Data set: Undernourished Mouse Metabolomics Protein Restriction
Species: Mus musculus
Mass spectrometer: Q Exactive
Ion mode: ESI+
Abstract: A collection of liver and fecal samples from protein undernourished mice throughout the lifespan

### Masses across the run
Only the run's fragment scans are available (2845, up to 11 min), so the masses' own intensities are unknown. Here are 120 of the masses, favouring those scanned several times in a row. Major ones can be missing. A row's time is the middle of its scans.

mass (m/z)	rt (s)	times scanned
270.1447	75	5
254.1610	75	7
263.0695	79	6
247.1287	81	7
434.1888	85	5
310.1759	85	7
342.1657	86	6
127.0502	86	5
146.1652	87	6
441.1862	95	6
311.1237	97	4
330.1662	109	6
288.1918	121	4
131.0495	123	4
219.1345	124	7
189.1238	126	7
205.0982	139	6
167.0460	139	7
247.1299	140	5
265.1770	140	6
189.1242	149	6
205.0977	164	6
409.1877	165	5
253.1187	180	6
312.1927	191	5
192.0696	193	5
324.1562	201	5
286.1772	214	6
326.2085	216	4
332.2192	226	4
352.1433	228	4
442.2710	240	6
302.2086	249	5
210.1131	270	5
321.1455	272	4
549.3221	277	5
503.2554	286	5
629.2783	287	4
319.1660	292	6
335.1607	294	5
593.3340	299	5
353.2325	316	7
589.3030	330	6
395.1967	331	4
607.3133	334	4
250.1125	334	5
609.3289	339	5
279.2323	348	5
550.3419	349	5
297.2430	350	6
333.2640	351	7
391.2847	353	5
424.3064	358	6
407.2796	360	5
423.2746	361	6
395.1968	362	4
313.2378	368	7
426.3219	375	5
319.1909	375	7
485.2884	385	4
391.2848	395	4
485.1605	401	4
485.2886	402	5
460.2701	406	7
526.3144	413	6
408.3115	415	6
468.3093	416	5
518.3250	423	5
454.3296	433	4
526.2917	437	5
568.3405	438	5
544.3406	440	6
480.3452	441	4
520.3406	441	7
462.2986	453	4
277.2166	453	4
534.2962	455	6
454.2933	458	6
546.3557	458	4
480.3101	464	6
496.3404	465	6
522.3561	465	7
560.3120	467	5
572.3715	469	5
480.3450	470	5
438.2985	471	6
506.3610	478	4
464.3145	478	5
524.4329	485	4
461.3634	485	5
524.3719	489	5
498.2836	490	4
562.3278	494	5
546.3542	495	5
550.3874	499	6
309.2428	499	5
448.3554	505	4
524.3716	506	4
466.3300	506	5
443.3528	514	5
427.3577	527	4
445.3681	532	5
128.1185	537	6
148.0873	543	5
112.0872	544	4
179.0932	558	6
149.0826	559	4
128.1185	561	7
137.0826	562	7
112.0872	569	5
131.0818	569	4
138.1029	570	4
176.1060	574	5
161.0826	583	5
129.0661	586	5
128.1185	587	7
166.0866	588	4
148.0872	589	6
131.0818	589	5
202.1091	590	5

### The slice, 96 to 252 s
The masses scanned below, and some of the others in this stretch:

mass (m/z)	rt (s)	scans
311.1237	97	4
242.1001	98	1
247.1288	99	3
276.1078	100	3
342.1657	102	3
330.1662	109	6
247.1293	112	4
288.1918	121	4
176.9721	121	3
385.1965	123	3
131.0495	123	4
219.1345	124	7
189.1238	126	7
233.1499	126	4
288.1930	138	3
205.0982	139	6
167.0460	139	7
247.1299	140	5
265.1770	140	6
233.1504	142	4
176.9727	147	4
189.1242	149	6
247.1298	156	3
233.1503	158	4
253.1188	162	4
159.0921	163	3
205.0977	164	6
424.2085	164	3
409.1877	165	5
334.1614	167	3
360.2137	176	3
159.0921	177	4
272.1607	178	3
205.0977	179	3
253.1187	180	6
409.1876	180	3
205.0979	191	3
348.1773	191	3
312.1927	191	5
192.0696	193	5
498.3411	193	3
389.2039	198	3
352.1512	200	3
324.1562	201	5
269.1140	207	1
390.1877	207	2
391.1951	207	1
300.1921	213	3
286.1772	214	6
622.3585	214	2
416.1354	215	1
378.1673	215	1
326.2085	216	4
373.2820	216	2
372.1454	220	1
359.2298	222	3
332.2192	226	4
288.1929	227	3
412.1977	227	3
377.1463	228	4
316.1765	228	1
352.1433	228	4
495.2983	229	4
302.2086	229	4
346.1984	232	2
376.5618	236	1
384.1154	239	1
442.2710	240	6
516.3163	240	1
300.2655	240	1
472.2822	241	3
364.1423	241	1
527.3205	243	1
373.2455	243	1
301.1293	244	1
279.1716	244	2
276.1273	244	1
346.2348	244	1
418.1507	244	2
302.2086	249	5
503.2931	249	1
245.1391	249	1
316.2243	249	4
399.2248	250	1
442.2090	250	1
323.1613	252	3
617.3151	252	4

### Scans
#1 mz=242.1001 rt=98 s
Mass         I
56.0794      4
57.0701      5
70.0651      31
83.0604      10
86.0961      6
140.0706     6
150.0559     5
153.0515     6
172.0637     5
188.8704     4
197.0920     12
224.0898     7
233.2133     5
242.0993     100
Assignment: [M+Na]+ of C9H17NO5, probably pantothenic acid, CC(C)(CO)C(O)C(=O)NCCC(=O)O. Another ion of the same compound would help confirm this.
Assigned peaks: m/z 57.0701 C4H9+ (C5H8NNaO5 lost); m/z 70.0651 C4H8N+ (C5H9NaO5 lost); m/z 86.0961 C5H12N+ (C4H5NaO5 lost); m/z 140.0706 C7H10NO2+; m/z 150.0559 C8H8NO2+; m/z 153.0515 C6H10NaO3+ (C3H7NO2 lost); m/z 224.0898 C9H15NNaO4+ (H2O lost); m/z 242.0993 precursor

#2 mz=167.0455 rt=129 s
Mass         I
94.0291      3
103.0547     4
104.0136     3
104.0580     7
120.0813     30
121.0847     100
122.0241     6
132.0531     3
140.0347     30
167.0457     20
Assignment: Ion formula probably C7H7N2O3+. This spectrum alone may not be enough to confirm it. Much of the strong signal is not assigned to this ion.

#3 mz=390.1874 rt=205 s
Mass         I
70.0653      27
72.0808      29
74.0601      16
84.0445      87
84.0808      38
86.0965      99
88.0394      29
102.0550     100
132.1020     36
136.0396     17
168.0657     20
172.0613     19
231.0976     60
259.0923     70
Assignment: Likely formula C16H27N3O8 ([M+H]+, ion C16H28N3O8+).
Assigned peaks: m/z 70.0653 C4H8N+; m/z 72.0808 C4H10N+; m/z 74.0601 C3H8NO+; m/z 84.0445 C4H6NO+; m/z 84.0808 C5H10N+; m/z 86.0965 C5H12N+; m/z 88.0394 C3H6NO2+; m/z 102.0550 C4H8NO2+; m/z 132.1020 C6H14NO2+; m/z 136.0396 C7H6NO2+; m/z 168.0657 C8H10NO3+; m/z 172.0613 C7H10NO4+; m/z 231.0976 C9H15N2O5+ (C7H13NO3 lost); m/z 259.0923 C10H15N2O6+ (C6H13NO2 lost)

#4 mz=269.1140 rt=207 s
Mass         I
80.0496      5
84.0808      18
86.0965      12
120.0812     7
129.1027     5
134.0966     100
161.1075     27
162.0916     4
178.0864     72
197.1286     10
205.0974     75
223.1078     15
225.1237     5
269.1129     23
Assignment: Likely formula C12H16N2O5 ([M+H]+, ion C12H17N2O5+). Class: Carboxylic acids and derivatives.
Possible structures for C12H16N2O5 [M+H]+ (probability): NC(CCCCn1c(C=O)ccc1C(=O)O)C(=O)O (in silico), p=18%; other, p=82%
Assigned peaks: m/z 80.0496 C5H6N+ (C7H11NO5 lost); m/z 84.0808 C5H10N+ (C7H7NO5 lost); m/z 86.0965 C5H12N+ (C7H5NO5 lost); m/z 120.0812 C8H10N+ (C4H7NO5 lost); m/z 129.1027 C6H13N2O+ (C6H4O4 lost); m/z 134.0966 C9H12N+ (C3H5NO5 lost); m/z 161.1075 C10H13N2+ (C2H4O5 lost); m/z 162.0916 C10H12NO+ (C2H5NO4 lost); m/z 178.0864 C10H12NO2+ (C2H5NO3 lost); m/z 197.1286 C10H17N2O2+ (C2O3 lost); m/z 205.0974 C11H13N2O2+ (CH2O2 + H2O lost); m/z 223.1078 C11H15N2O3+ (CH2O2 lost); m/z 225.1237 C11H17N2O3+ (CO2 lost); m/z 269.1129 precursor

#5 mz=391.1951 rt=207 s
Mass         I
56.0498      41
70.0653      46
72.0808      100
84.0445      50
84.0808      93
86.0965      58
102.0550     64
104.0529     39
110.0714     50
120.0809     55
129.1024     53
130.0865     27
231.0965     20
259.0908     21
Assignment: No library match. No confident formula. By mass alone: 130.0865 C6H12NO2+, 129.1024 C6H13N2O+, 120.0809 C8H10N+, 110.0714 C5H8N3+, 102.0550 C4H8NO2+, 86.0965 C5H12N+, 84.0808 C5H10N+, 84.0445 C4H6NO+, 72.0808 C4H10N+, 70.0653 C4H8N+, 56.0498 C3H6N+.

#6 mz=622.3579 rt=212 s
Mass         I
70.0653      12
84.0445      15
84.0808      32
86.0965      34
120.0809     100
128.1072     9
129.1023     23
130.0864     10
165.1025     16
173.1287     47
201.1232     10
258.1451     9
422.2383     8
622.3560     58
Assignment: Likely formula C29H47N7O8 ([M+H]+, ion C29H48N7O8+). Class: Polypeptides.
Possible structures for C29H47N7O8 [M+H]+ (probability): CCC(C)C(NC(=O)C(N)CO)C(=O)NC(Cc1ccccc1)C(=O)NC(CCC(N)=O)C(=O)NC(CCCCN)C(=O)O (in silico), p=19%; other, p=81%
Assigned peaks: m/z 70.0653 C4H8N+; m/z 84.0445 C4H6NO+; m/z 84.0808 C5H10N+; m/z 86.0965 C5H12N+; m/z 120.0809 C8H10N+; m/z 128.1072 C7H14NO+; m/z 129.1023 C6H13N2O+; m/z 130.0864 C6H12NO2+; m/z 165.1025 C9H13N2O+; m/z 173.1287 C8H17N2O2+; m/z 201.1232 C9H17N2O3+; m/z 258.1451 C11H20N3O4+; m/z 622.3560 precursor

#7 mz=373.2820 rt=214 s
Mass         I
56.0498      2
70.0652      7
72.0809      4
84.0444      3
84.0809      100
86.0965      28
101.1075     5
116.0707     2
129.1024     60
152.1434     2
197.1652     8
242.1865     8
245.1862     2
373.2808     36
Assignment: Tentatively Leu-Lys-Leu, CC(C)CC(N)C(=O)NC(CCCCN)C(=O)NC(CC(C)C)C(=O)O or a related isomer (C18H36N4O4, [M+H]+). Class: Polypeptides.
Assigned peaks: m/z 70.0652 C4H8N+; m/z 72.0809 C4H10N+; m/z 84.0809 C5H10N+; m/z 86.0965 C5H12N+; m/z 101.1075 C5H13N2+; m/z 129.1024 C6H13N2O+; m/z 197.1652 C11H21N2O+ (C7H16N2O3 lost); m/z 242.1865 C12H24N3O2+ (C6H13NO2 lost); m/z 373.2808 precursor

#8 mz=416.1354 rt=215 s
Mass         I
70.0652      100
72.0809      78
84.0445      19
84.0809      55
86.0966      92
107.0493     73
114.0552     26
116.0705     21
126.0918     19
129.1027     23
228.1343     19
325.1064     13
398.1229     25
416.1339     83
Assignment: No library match. Formula candidates: C13H26N3O10S+, score 0.10. By mass alone: 129.1027 C6H13N2O+, 126.0918 C7H12NO+, 116.0705 C5H10NO2+, 114.0552 C5H8NO2+, 107.0493 C7H7O+, 86.0966 C5H12N+, 84.0809 C5H10N+, 84.0445 C4H6NO+, 72.0809 C4H10N+, 70.0652 C4H8N+.

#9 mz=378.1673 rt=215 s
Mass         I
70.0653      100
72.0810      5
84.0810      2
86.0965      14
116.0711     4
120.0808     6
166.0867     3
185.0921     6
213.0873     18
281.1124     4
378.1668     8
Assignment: [M+H]+ of C18H23N3O6; probably Pro-Asp-Phe, O=C(O)CC(NC(=O)C1CCCN1)C(=O)NC(Cc1ccccc1)C(=O)O or a near isomer.
Assigned peaks: m/z 70.0653 C4H8N+; m/z 72.0810 C4H10N+; m/z 86.0965 C5H12N+; m/z 120.0808 C8H10N+; m/z 185.0921 C8H13N2O3+ (C10H11NO3 lost); m/z 213.0873 C9H13N2O4+ (C9H11NO2 lost); m/z 281.1124 C13H17N2O5+ (C5H7NO lost); m/z 378.1668 precursor

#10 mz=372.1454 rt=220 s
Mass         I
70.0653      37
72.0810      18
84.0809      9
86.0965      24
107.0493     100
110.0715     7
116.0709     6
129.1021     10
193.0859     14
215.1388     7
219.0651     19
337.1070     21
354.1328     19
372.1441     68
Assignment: Ion formula probably C20H22NO6+. A better scan would help confirm this.
Possible structures for C20H21NO6 [M+H]+ (probability): O=C1c2c(cc(O)c(C3CCCCN3)c2O)OC(c2ccc(O)cc2)C1O (in silico), p=11%; other, p=89%
Assigned peaks: m/z 70.0653 C4H8N+; m/z 72.0810 C4H10N+; m/z 84.0809 C5H10N+; m/z 86.0965 C5H12N+; m/z 107.0493 C7H7O+; m/z 116.0709 C5H10NO2+; m/z 193.0859 C11H13O3+ (C9H9NO3 lost); m/z 219.0651 C12H11O4+ (C8H11NO2 lost); m/z 337.1070 C20H17O5+ (H2O + NH3 lost); m/z 354.1328 C20H20NO5+ (H2O lost); m/z 372.1441 precursor

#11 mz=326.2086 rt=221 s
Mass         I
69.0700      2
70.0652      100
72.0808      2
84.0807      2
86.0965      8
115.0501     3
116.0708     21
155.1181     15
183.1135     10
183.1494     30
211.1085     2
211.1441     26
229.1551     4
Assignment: Likely formula C16H27N3O4 ([M+H]+, ion C16H28N3O4+).
Possible structures for C16H27N3O4 [M+H]+ (probability): Pro-Ile-Pro, CCC(C)C(NC(=O)C1CCCN1)C(=O)N1CCCC1C(=O)O, p=39%; Pro-Leu-Pro, CC(C)CC(NC(=O)C1CCCN1)C(=O)N1CCCC1C(=O)O, p=7%; Ile-Pro-Pro, CCC(C)C(N)C(=O)N1CCCC1C(=O)N1CCCC1C(=O)O, p=4%; other, p=50%
Assigned peaks: m/z 70.0652 C4H8N+; m/z 86.0965 C5H12N+; m/z 116.0708 C5H10NO2+; m/z 155.1181 C8H15N2O+ (C8H13NO3 lost); m/z 183.1135 C9H15N2O2+ (C7H13NO2 lost); m/z 183.1494 C10H19N2O+ (C6H9NO3 lost); m/z 211.1441 C11H19N2O2+ (C5H9NO2 lost)

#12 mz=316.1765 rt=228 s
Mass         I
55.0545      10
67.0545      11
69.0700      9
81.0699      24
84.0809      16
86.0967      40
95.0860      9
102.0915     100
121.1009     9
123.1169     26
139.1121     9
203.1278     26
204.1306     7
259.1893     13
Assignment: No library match. Formula candidates: C15H26NO6+, score 0.39. By mass alone: 139.1121 C9H15O+, 123.1169 C9H15+, 121.1009 C9H13+, 102.0915 C5H12NO+, 95.0860 C7H11+, 86.0967 C5H12N+, 84.0809 C5H10N+, 81.0699 C6H9+, 69.0700 C5H9+, 67.0545 C5H7+, 55.0545 C4H7+.

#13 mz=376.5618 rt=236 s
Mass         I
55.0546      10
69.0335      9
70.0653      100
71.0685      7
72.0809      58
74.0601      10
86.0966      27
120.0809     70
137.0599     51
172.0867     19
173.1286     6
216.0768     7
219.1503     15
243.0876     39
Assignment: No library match. No confident formula. By mass alone: 173.1286 C8H17N2O2+, 172.0867 C10H10N3+, 120.0809 C8H10N+, 86.0966 C5H12N+, 74.0601 C3H8NO+, 72.0809 C4H10N+, 70.0653 C4H8N+, 69.0335 C4H5O+, 55.0546 C4H7+.

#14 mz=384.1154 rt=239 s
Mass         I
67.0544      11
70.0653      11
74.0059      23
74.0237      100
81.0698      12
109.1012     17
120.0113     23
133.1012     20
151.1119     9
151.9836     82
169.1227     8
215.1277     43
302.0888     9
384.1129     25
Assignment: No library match. Formula candidates: C14H26NO7S2+, score 0.82. Top candidate: [M+H]+ of C14H25NO7S2. Assuming C14H26NO7S2+: peaks explained: 302.0888 C13H20NO3S2+, 215.1277 C11H19O4+, 169.1227 C10H17O2+, 151.1119 C10H15O+, 133.1012 C10H13+, 120.0113 C3H6NO2S+, 109.1012 C8H13+, 81.0698 C6H9+, 74.0237 C2H4NO2+, 74.0059 C2H4NS+, 70.0653 C4H8N+, 67.0544 C5H7+.

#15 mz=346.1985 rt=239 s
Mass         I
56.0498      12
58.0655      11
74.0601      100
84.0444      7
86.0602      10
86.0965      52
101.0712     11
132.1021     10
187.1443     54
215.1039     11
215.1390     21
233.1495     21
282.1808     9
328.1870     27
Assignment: Ion formula probably C15H28N3O6+.
Possible structures for C15H27N3O6 [M+H]+ (probability): CCC(C)C(NC(=O)C(NC(=O)C(C)NC(C)=O)C(C)O)C(=O)O (in silico), p=12%; other, p=88%
Assigned peaks: m/z 56.0498 C3H6N+; m/z 58.0655 C3H8N+; m/z 74.0601 C3H8NO+; m/z 84.0444 C4H6NO+; m/z 86.0602 C4H8NO+; m/z 86.0965 C5H12N+; m/z 101.0712 C4H9N2O+; m/z 132.1021 C6H14NO2+; m/z 187.1443 C9H19N2O2+ (C6H9NO4 lost); m/z 215.1039 C9H15N2O4+ (C6H13NO2 lost); m/z 215.1390 C10H19N2O3+ (C5H9NO3 lost); m/z 233.1495 C10H21N2O4+ (C5H7NO2 lost); m/z 282.1808 C14H24N3O3+ (CH2O2 + H2O lost); m/z 328.1870 C15H26N3O5+ (H2O lost)

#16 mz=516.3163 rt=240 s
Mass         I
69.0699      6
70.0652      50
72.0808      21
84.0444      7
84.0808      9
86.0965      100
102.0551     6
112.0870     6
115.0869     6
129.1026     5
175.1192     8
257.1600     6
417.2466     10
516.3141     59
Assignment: Likely formula C22H41N7O7 ([M+H]+, ion C22H42N7O7+).
Assigned peaks: m/z 69.0699 C5H9+; m/z 70.0652 C4H8N+; m/z 72.0808 C4H10N+; m/z 84.0444 C4H6NO+; m/z 84.0808 C5H10N+; m/z 86.0965 C5H12N+; m/z 102.0551 C4H8NO2+; m/z 112.0870 C5H10N3+; m/z 115.0869 C5H11N2O+; m/z 129.1026 C6H13N2O+; m/z 175.1192 C6H15N4O2+; m/z 417.2466 C17H33N6O6+ (C5H9NO lost); m/z 516.3141 precursor

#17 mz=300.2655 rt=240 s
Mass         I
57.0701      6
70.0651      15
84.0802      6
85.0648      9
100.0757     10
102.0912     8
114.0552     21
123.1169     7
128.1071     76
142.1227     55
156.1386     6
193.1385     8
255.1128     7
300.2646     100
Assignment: Composition C16H34N3O2+; not identified further.
Assigned peaks: m/z 57.0701 C4H9+; m/z 70.0651 C4H8N+; m/z 84.0802 C5H10N+; m/z 85.0648 C5H9O+; m/z 100.0757 C5H10NO+; m/z 102.0912 C5H12NO+ (C11H22N2O lost); m/z 114.0552 C5H8NO2+ (C11H26N2 lost); m/z 123.1169 C9H15+ (C7H19N3O2 lost); m/z 128.1071 C7H14NO+ (C9H20N2O lost); m/z 142.1227 C8H16NO+ (C8H18N2O lost); m/z 156.1386 C9H18NO+ (C7H16N2O lost); m/z 300.2646 precursor

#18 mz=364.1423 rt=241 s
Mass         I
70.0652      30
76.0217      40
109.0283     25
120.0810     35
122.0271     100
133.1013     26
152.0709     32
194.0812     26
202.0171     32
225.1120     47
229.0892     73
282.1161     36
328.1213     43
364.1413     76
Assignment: Likely formula C15H25NO7S ([M+H]+, ion C15H26NO7S+). Class: Carboxylic acids and derivatives.
Possible structures for C15H25NO7S [M+H]+ (probability): NC(CSC(CC(=O)CCCCCCCC(=O)O)C(=O)O)C(=O)O (in silico), p=17%; other, p=83%
Assigned peaks: m/z 70.0652 C4H8N+; m/z 76.0217 C2H6NS+; m/z 109.0283 C6H5O2+; m/z 120.0810 C8H10N+; m/z 122.0271 C3H8NO2S+; m/z 133.1013 C10H13+; m/z 152.0709 C8H10NO2+; m/z 194.0812 C10H12NO3+; m/z 202.0171 C7H8NO4S+ (C8H18O3 lost); m/z 225.1120 C12H17O4+ (C3H9NO3S lost); m/z 229.0892 C11H17O3S+ (C4H9NO4 lost); m/z 282.1161 C14H20NO3S+; m/z 328.1213 C15H22NO5S+ (2 H2O lost); m/z 364.1413 precursor

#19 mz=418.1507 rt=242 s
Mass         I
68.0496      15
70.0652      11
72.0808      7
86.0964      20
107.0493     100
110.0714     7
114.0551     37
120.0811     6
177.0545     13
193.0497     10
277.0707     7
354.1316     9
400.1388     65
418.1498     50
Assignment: Likely formula C21H23NO8 ([M+H]+, ion C21H24NO8+).
Assigned peaks: m/z 68.0496 C4H6N+; m/z 70.0652 C4H8N+; m/z 72.0808 C4H10N+; m/z 86.0964 C5H12N+; m/z 107.0493 C7H7O+; m/z 114.0551 C5H8NO2+; m/z 120.0811 C8H10N+; m/z 177.0545 C10H9O3+; m/z 193.0497 C10H9O4+; m/z 277.0707 C14H13O6+ (C7H11NO2 lost); m/z 400.1388 C21H22NO7+ (H2O lost); m/z 418.1498 precursor

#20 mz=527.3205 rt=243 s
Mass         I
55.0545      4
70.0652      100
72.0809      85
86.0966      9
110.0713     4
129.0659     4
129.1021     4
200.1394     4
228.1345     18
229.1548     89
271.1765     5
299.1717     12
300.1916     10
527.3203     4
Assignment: Likely formula C24H42N6O7 ([M+H]+, ion C24H43N6O7+).
Assigned peaks: m/z 70.0652 C4H8N+; m/z 72.0809 C4H10N+; m/z 86.0966 C5H12N+; m/z 129.1021 C6H13N2O+; m/z 228.1345 C10H18N3O3+; m/z 229.1548 C11H21N2O3+; m/z 271.1765 C12H23N4O3+; m/z 299.1717 C13H23N4O4+; m/z 300.1916 C14H26N3O4+; m/z 527.3203 precursor

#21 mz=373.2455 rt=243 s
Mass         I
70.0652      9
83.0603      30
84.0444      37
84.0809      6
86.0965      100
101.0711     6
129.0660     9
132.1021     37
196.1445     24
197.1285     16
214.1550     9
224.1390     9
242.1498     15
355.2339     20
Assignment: Likely formula C17H32N4O5 ([M+H]+, ion C17H33N4O5+).
Possible structures for C17H32N4O5 [M+H]+ (probability): Gln-Ile-Leu, CCC(C)C(NC(=O)C(N)CCC(N)=O)C(=O)NC(CC(C)C)C(=O)O, p=8%; Gln-Leu-Ile, CCC(C)C(NC(=O)C(CC(C)C)NC(=O)C(N)CCC(N)=O)C(=O)O, p=5%; Gln-Leu-Leu, CC(C)CC(NC(=O)C(CC(C)C)NC(=O)C(N)CCC(N)=O)C(=O)O, p=5%; other, p=82%
Assigned peaks: m/z 70.0652 C4H8N+; m/z 83.0603 C4H7N2+; m/z 84.0444 C4H6NO+; m/z 84.0809 C5H10N+; m/z 86.0965 C5H12N+; m/z 101.0711 C4H9N2O+; m/z 129.0660 C5H9N2O2+; m/z 132.1021 C6H14NO2+; m/z 196.1445 C10H18N3O+ (C7H15NO4 lost); m/z 197.1285 C10H17N2O2+ (C7H16N2O3 lost); m/z 214.1550 C10H20N3O2+ (C7H13NO3 lost); m/z 224.1390 C11H18N3O2+ (C6H15NO3 lost); m/z 242.1498 C11H20N3O3+ (C6H13NO2 lost); m/z 355.2339 C17H31N4O4+ (H2O lost)

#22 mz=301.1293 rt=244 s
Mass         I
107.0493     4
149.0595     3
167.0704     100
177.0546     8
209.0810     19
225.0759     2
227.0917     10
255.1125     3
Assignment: Ion formula probably C14H21O7+.
Possible structures for C14H20O7 [M+H]+ (probability): COc1cc(CCC(=O)OCC(O)CO)cc(OC)c1O (in silico), p=11%; other, p=89%
Assigned peaks: m/z 107.0493 C7H7O+ (C7H14O6 lost); m/z 167.0704 C9H11O3+ (C5H10O4 lost); m/z 209.0810 C11H13O4+ (C3H8O3 lost); m/z 227.0917 C11H15O5+ (C3H6O2 lost)

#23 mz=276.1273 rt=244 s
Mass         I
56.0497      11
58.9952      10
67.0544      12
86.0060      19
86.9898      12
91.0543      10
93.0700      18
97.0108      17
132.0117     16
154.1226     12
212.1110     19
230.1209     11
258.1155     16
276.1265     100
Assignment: [M+H]+ of C12H21NO4S; best candidate, uncertain: 2-(7-carboxyheptyl)-1,3-thiazolidine-4-carboxylic acid, O=C(O)CCCCCCCC1NC(C(=O)O)CS1. Class: Carboxylic acids and derivatives.
Possible structures for C12H21NO4S [M+H]+ (probability): 2-(7-carboxyheptyl)-1,3-thiazolidine-4-carboxylic acid, O=C(O)CCCCCCCC1NC(C(=O)O)CS1, p=62%; other, p=38%
Assigned peaks: m/z 56.0497 C3H6N+; m/z 58.9952 C2H3S+; m/z 67.0544 C5H7+; m/z 86.0060 C3H4NS+ (C9H18O4 lost); m/z 86.9898 C3H3OS+ (C9H19NO3 lost); m/z 91.0543 C7H7+; m/z 93.0700 C7H9+ (C5H13NO4S lost); m/z 97.0108 C5H5S+ (C7H17NO4 lost); m/z 132.0117 C4H6NO2S+ (C8H16O2 lost); m/z 154.1226 C9H16NO+ (C3H6O3S lost); m/z 212.1110 C11H18NOS+ (CH2O2 + H2O lost); m/z 230.1209 C11H20NO2S+ (CH2O2 lost); m/z 258.1155 C12H20NO3S+ (H2O lost); m/z 276.1265 precursor

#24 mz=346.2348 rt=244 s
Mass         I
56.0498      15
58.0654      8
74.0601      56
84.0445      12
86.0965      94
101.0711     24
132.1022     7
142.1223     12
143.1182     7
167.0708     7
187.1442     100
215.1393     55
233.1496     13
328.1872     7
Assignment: Likely formula C16H31N3O5 ([M+H]+, ion C16H32N3O5+). Class: Polypeptides.
Possible structures for C16H31N3O5 [M+H]+ (probability): Thr-Ile-Ile, CCC(C)C(NC(=O)C(NC(=O)C(N)C(C)O)C(C)CC)C(=O)O, p=13%; Thr-Ile-Leu, CCC(C)C(NC(=O)C(N)C(C)O)C(=O)NC(CC(C)C)C(=O)O, p=7%; Thr-Leu-Ile, CCC(C)C(NC(=O)C(CC(C)C)NC(=O)C(N)C(C)O)C(=O)O, p=5%; other, p=75%
Assigned peaks: m/z 56.0498 C3H6N+; m/z 58.0654 C3H8N+; m/z 74.0601 C3H8NO+; m/z 84.0445 C4H6NO+; m/z 86.0965 C5H12N+; m/z 101.0711 C4H9N2O+; m/z 132.1022 C6H14NO2+; m/z 142.1223 C8H16NO+; m/z 143.1182 C7H15N2O+; m/z 167.0708 C9H11O3+; m/z 187.1442 C9H19N2O2+ (C7H13NO3 lost); m/z 215.1393 C10H19N2O3+ (C6H13NO2 lost); m/z 233.1496 C10H21N2O4+ (C6H11NO lost)

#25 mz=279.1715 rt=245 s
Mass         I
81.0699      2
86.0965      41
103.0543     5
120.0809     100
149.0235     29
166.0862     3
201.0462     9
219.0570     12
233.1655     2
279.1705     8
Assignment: Likely formula C15H22N2O3 ([M+H]+, ion C15H23N2O3+). Class: Carboxylic acids and derivatives.
Possible structures for C15H22N2O3 [M+H]+ (probability): H-Leu-Phe-OH, CC(C)CC(N)C(=O)NC(Cc1ccccc1)C(=O)O, p=12%; H-Phe-Leu-OH, CC(C)CC(NC(=O)C(N)Cc1ccccc1)C(=O)O, p=6%; H-Ile-Phe, CCC(C)C(N)C(=O)NC(Cc1ccccc1)C(=O)O, p=5%; Phenylalanylisoleucine, CCC(C)C(NC(=O)C(N)Cc1ccccc1)C(=O)O, p=3%; other, p=74%
Assigned peaks: m/z 86.0965 C5H12N+ (C10H11NO3 lost); m/z 103.0543 C8H7+ (C7H16N2O3 lost); m/z 120.0809 C8H10N+ (C7H13NO3 lost); m/z 149.0235 C8H5O3+ (C7H18N2 lost); m/z 279.1705 precursor

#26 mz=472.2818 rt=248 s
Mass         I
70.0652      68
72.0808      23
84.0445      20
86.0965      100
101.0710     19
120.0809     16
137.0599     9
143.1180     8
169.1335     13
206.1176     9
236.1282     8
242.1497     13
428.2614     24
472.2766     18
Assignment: Likely formula C26H37N3O5 ([M+H]+, ion C26H38N3O5+). A better scan would help confirm this.
Possible structures for C26H37N3O5 [M+H]+ (probability): COc1cc(CCC(=O)NCCCN(CCCCN)C(=O)CCc2ccc(O)cc2)ccc1O (in silico), p=9%; COc1cc(CCC(=O)N(CCCCN)CCCNC(=O)CCc2ccc(O)cc2)ccc1O (in silico), p=4%; other, p=87%
Assigned peaks: m/z 70.0652 C4H8N+; m/z 72.0808 C4H10N+; m/z 84.0445 C4H6NO+; m/z 86.0965 C5H12N+; m/z 101.0710 C4H9N2O+; m/z 120.0809 C8H10N+; m/z 137.0599 C8H9O2+; m/z 143.1180 C7H15N2O+; m/z 169.1335 C9H17N2O+; m/z 206.1176 C12H16NO2+; m/z 236.1282 C13H18NO3+; m/z 242.1497 C11H20N3O3+; m/z 472.2766 precursor

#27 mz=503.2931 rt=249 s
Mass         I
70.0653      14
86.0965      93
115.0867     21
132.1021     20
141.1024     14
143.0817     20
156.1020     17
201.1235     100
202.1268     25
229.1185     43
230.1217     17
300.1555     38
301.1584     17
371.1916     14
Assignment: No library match. No confident formula. By mass alone: 156.1020 C8H14NO2+, 143.0817 C6H11N2O2+, 141.1024 C7H13N2O+, 132.1021 C6H14NO2+, 115.0867 C5H11N2O+, 86.0965 C5H12N+, 70.0653 C4H8N+.

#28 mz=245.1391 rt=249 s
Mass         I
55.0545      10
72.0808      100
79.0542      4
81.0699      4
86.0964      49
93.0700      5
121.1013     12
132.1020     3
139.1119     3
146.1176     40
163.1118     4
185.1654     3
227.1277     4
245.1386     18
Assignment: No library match. No confident formula. By mass alone: 121.1013 C9H13+, 86.0964 C5H12N+, 72.0808 C4H10N+, 55.0545 C4H7+.

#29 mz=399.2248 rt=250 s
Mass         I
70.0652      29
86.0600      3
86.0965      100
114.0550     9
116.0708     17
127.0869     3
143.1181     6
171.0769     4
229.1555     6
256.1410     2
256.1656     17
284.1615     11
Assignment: Likely formula C18H30N4O6 ([M+H]+, ion C18H31N4O6+). Class: Polypeptides.
Assigned peaks: m/z 70.0652 C4H8N+; m/z 86.0965 C5H12N+; m/z 114.0550 C5H8NO2+; m/z 116.0708 C5H10NO2+; m/z 143.1181 C7H15N2O+; m/z 229.1555 C11H21N2O3+ (C7H10N2O3 lost); m/z 256.1656 C12H22N3O3+ (C6H9NO3 lost); m/z 284.1615 C13H22N3O4+ (C5H9NO2 lost)

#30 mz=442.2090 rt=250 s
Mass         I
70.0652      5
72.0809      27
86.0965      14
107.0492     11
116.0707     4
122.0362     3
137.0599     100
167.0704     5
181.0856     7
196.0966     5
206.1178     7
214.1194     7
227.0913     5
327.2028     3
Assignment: Ion formula probably C21H32NO9+.
Assigned peaks: m/z 107.0492 C7H7O+; m/z 137.0599 C8H9O2+; m/z 167.0704 C9H11O3+; m/z 181.0856 C10H13O3+; m/z 196.0966 C10H14NO3+; m/z 206.1178 C12H16NO2+; m/z 227.0913 C11H15O5+

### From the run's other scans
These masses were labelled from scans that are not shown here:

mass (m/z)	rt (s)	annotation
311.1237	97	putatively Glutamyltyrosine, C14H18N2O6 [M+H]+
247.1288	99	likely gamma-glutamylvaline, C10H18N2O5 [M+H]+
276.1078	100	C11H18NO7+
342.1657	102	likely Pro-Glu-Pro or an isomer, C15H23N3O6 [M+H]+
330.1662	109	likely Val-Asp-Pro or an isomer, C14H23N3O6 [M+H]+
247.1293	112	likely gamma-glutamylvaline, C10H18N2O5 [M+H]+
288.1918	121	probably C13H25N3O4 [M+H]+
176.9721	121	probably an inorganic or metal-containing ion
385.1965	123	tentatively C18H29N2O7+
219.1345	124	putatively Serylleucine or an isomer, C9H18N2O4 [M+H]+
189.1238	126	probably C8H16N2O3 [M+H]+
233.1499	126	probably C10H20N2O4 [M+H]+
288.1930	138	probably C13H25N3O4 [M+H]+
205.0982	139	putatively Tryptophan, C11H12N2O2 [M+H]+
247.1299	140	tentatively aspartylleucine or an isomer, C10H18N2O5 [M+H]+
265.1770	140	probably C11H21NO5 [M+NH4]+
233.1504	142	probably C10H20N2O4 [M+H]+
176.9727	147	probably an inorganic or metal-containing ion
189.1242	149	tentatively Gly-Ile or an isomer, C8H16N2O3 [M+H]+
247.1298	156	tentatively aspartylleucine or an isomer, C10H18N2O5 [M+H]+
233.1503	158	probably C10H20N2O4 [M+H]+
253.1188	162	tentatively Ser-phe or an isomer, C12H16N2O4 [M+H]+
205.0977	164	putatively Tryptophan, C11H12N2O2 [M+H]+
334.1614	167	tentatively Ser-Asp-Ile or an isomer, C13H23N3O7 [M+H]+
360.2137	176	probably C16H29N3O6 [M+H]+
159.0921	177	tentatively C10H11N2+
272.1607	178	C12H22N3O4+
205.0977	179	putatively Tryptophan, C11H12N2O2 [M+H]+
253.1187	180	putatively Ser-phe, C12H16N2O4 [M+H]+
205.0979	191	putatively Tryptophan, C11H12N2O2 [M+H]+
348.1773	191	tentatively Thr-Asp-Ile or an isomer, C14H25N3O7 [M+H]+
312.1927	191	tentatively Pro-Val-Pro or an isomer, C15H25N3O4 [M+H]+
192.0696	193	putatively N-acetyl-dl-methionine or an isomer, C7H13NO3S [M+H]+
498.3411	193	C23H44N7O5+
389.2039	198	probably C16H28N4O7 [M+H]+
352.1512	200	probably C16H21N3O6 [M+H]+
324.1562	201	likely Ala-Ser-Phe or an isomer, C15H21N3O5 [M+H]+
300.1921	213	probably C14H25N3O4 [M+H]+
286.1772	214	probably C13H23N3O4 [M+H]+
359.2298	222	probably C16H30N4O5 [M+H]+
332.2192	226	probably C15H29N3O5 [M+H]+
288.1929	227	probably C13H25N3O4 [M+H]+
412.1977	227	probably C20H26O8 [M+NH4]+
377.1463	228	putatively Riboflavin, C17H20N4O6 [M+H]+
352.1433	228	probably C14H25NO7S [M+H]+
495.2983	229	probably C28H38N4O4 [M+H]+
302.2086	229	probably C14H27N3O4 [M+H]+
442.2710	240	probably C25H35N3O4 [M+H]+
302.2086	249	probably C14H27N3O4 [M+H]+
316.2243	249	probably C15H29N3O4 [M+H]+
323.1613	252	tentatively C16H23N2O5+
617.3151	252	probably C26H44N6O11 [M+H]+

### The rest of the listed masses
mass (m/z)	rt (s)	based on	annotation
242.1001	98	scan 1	likely pantothenic acid, C9H17NO5 [M+Na]+
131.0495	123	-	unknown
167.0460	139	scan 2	tentatively C7H7N2O3+ (the spectrum may be mixed)
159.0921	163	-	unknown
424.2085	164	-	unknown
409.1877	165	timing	probably [2M+H]+ of the molecule that gives 205.0977 (putatively Tryptophan)
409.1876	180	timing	probably [2M+H]+ of the molecule that gives 205.0977 (putatively Tryptophan)
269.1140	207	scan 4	probably C12H16N2O5 [M+H]+
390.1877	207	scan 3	probably C16H27N3O8 [M+H]+
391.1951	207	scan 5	unknown
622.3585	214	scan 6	probably C29H47N7O8 [M+H]+
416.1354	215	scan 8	unknown
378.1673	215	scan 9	likely Pro-Asp-Phe or an isomer, C18H23N3O6 [M+H]+
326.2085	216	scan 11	probably C16H27N3O4 [M+H]+
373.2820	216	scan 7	tentatively Leu-Lys-Leu or an isomer, C18H36N4O4 [M+H]+
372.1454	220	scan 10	tentatively C20H22NO6+
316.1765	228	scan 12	unknown
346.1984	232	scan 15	tentatively C15H28N3O6+
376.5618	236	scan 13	unknown
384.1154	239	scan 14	unknown
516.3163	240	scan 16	probably C22H41N7O7 [M+H]+
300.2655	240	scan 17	C16H34N3O2+
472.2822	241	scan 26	probably C26H37N3O5 [M+H]+
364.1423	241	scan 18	probably C15H25NO7S [M+H]+
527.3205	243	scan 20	probably C24H42N6O7 [M+H]+
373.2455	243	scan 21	probably C17H32N4O5 [M+H]+
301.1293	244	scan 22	tentatively C14H21O7+
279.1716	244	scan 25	probably C15H22N2O3 [M+H]+
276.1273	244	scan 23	tentatively 2-(7-carboxyheptyl)-1,3-thiazolidine-4-carboxylic acid, C12H21NO4S [M+H]+
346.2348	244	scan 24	probably C16H31N3O5 [M+H]+
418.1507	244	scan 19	probably C21H23NO8 [M+H]+
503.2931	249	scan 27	unknown
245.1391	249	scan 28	unknown
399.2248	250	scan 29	probably C18H30N4O6 [M+H]+
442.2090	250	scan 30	tentatively C21H32NO9+

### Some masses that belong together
- At 164 s, 2 masses probably come from one molecule, putatively Tryptophan (C11H12N2O2): 205.0977 [M+H]+ and 409.1877 [2M+H]+.
- At 179 s, 2 masses probably come from one molecule, putatively Tryptophan (C11H12N2O2): 205.0977 [M+H]+ and 409.1876 [2M+H]+.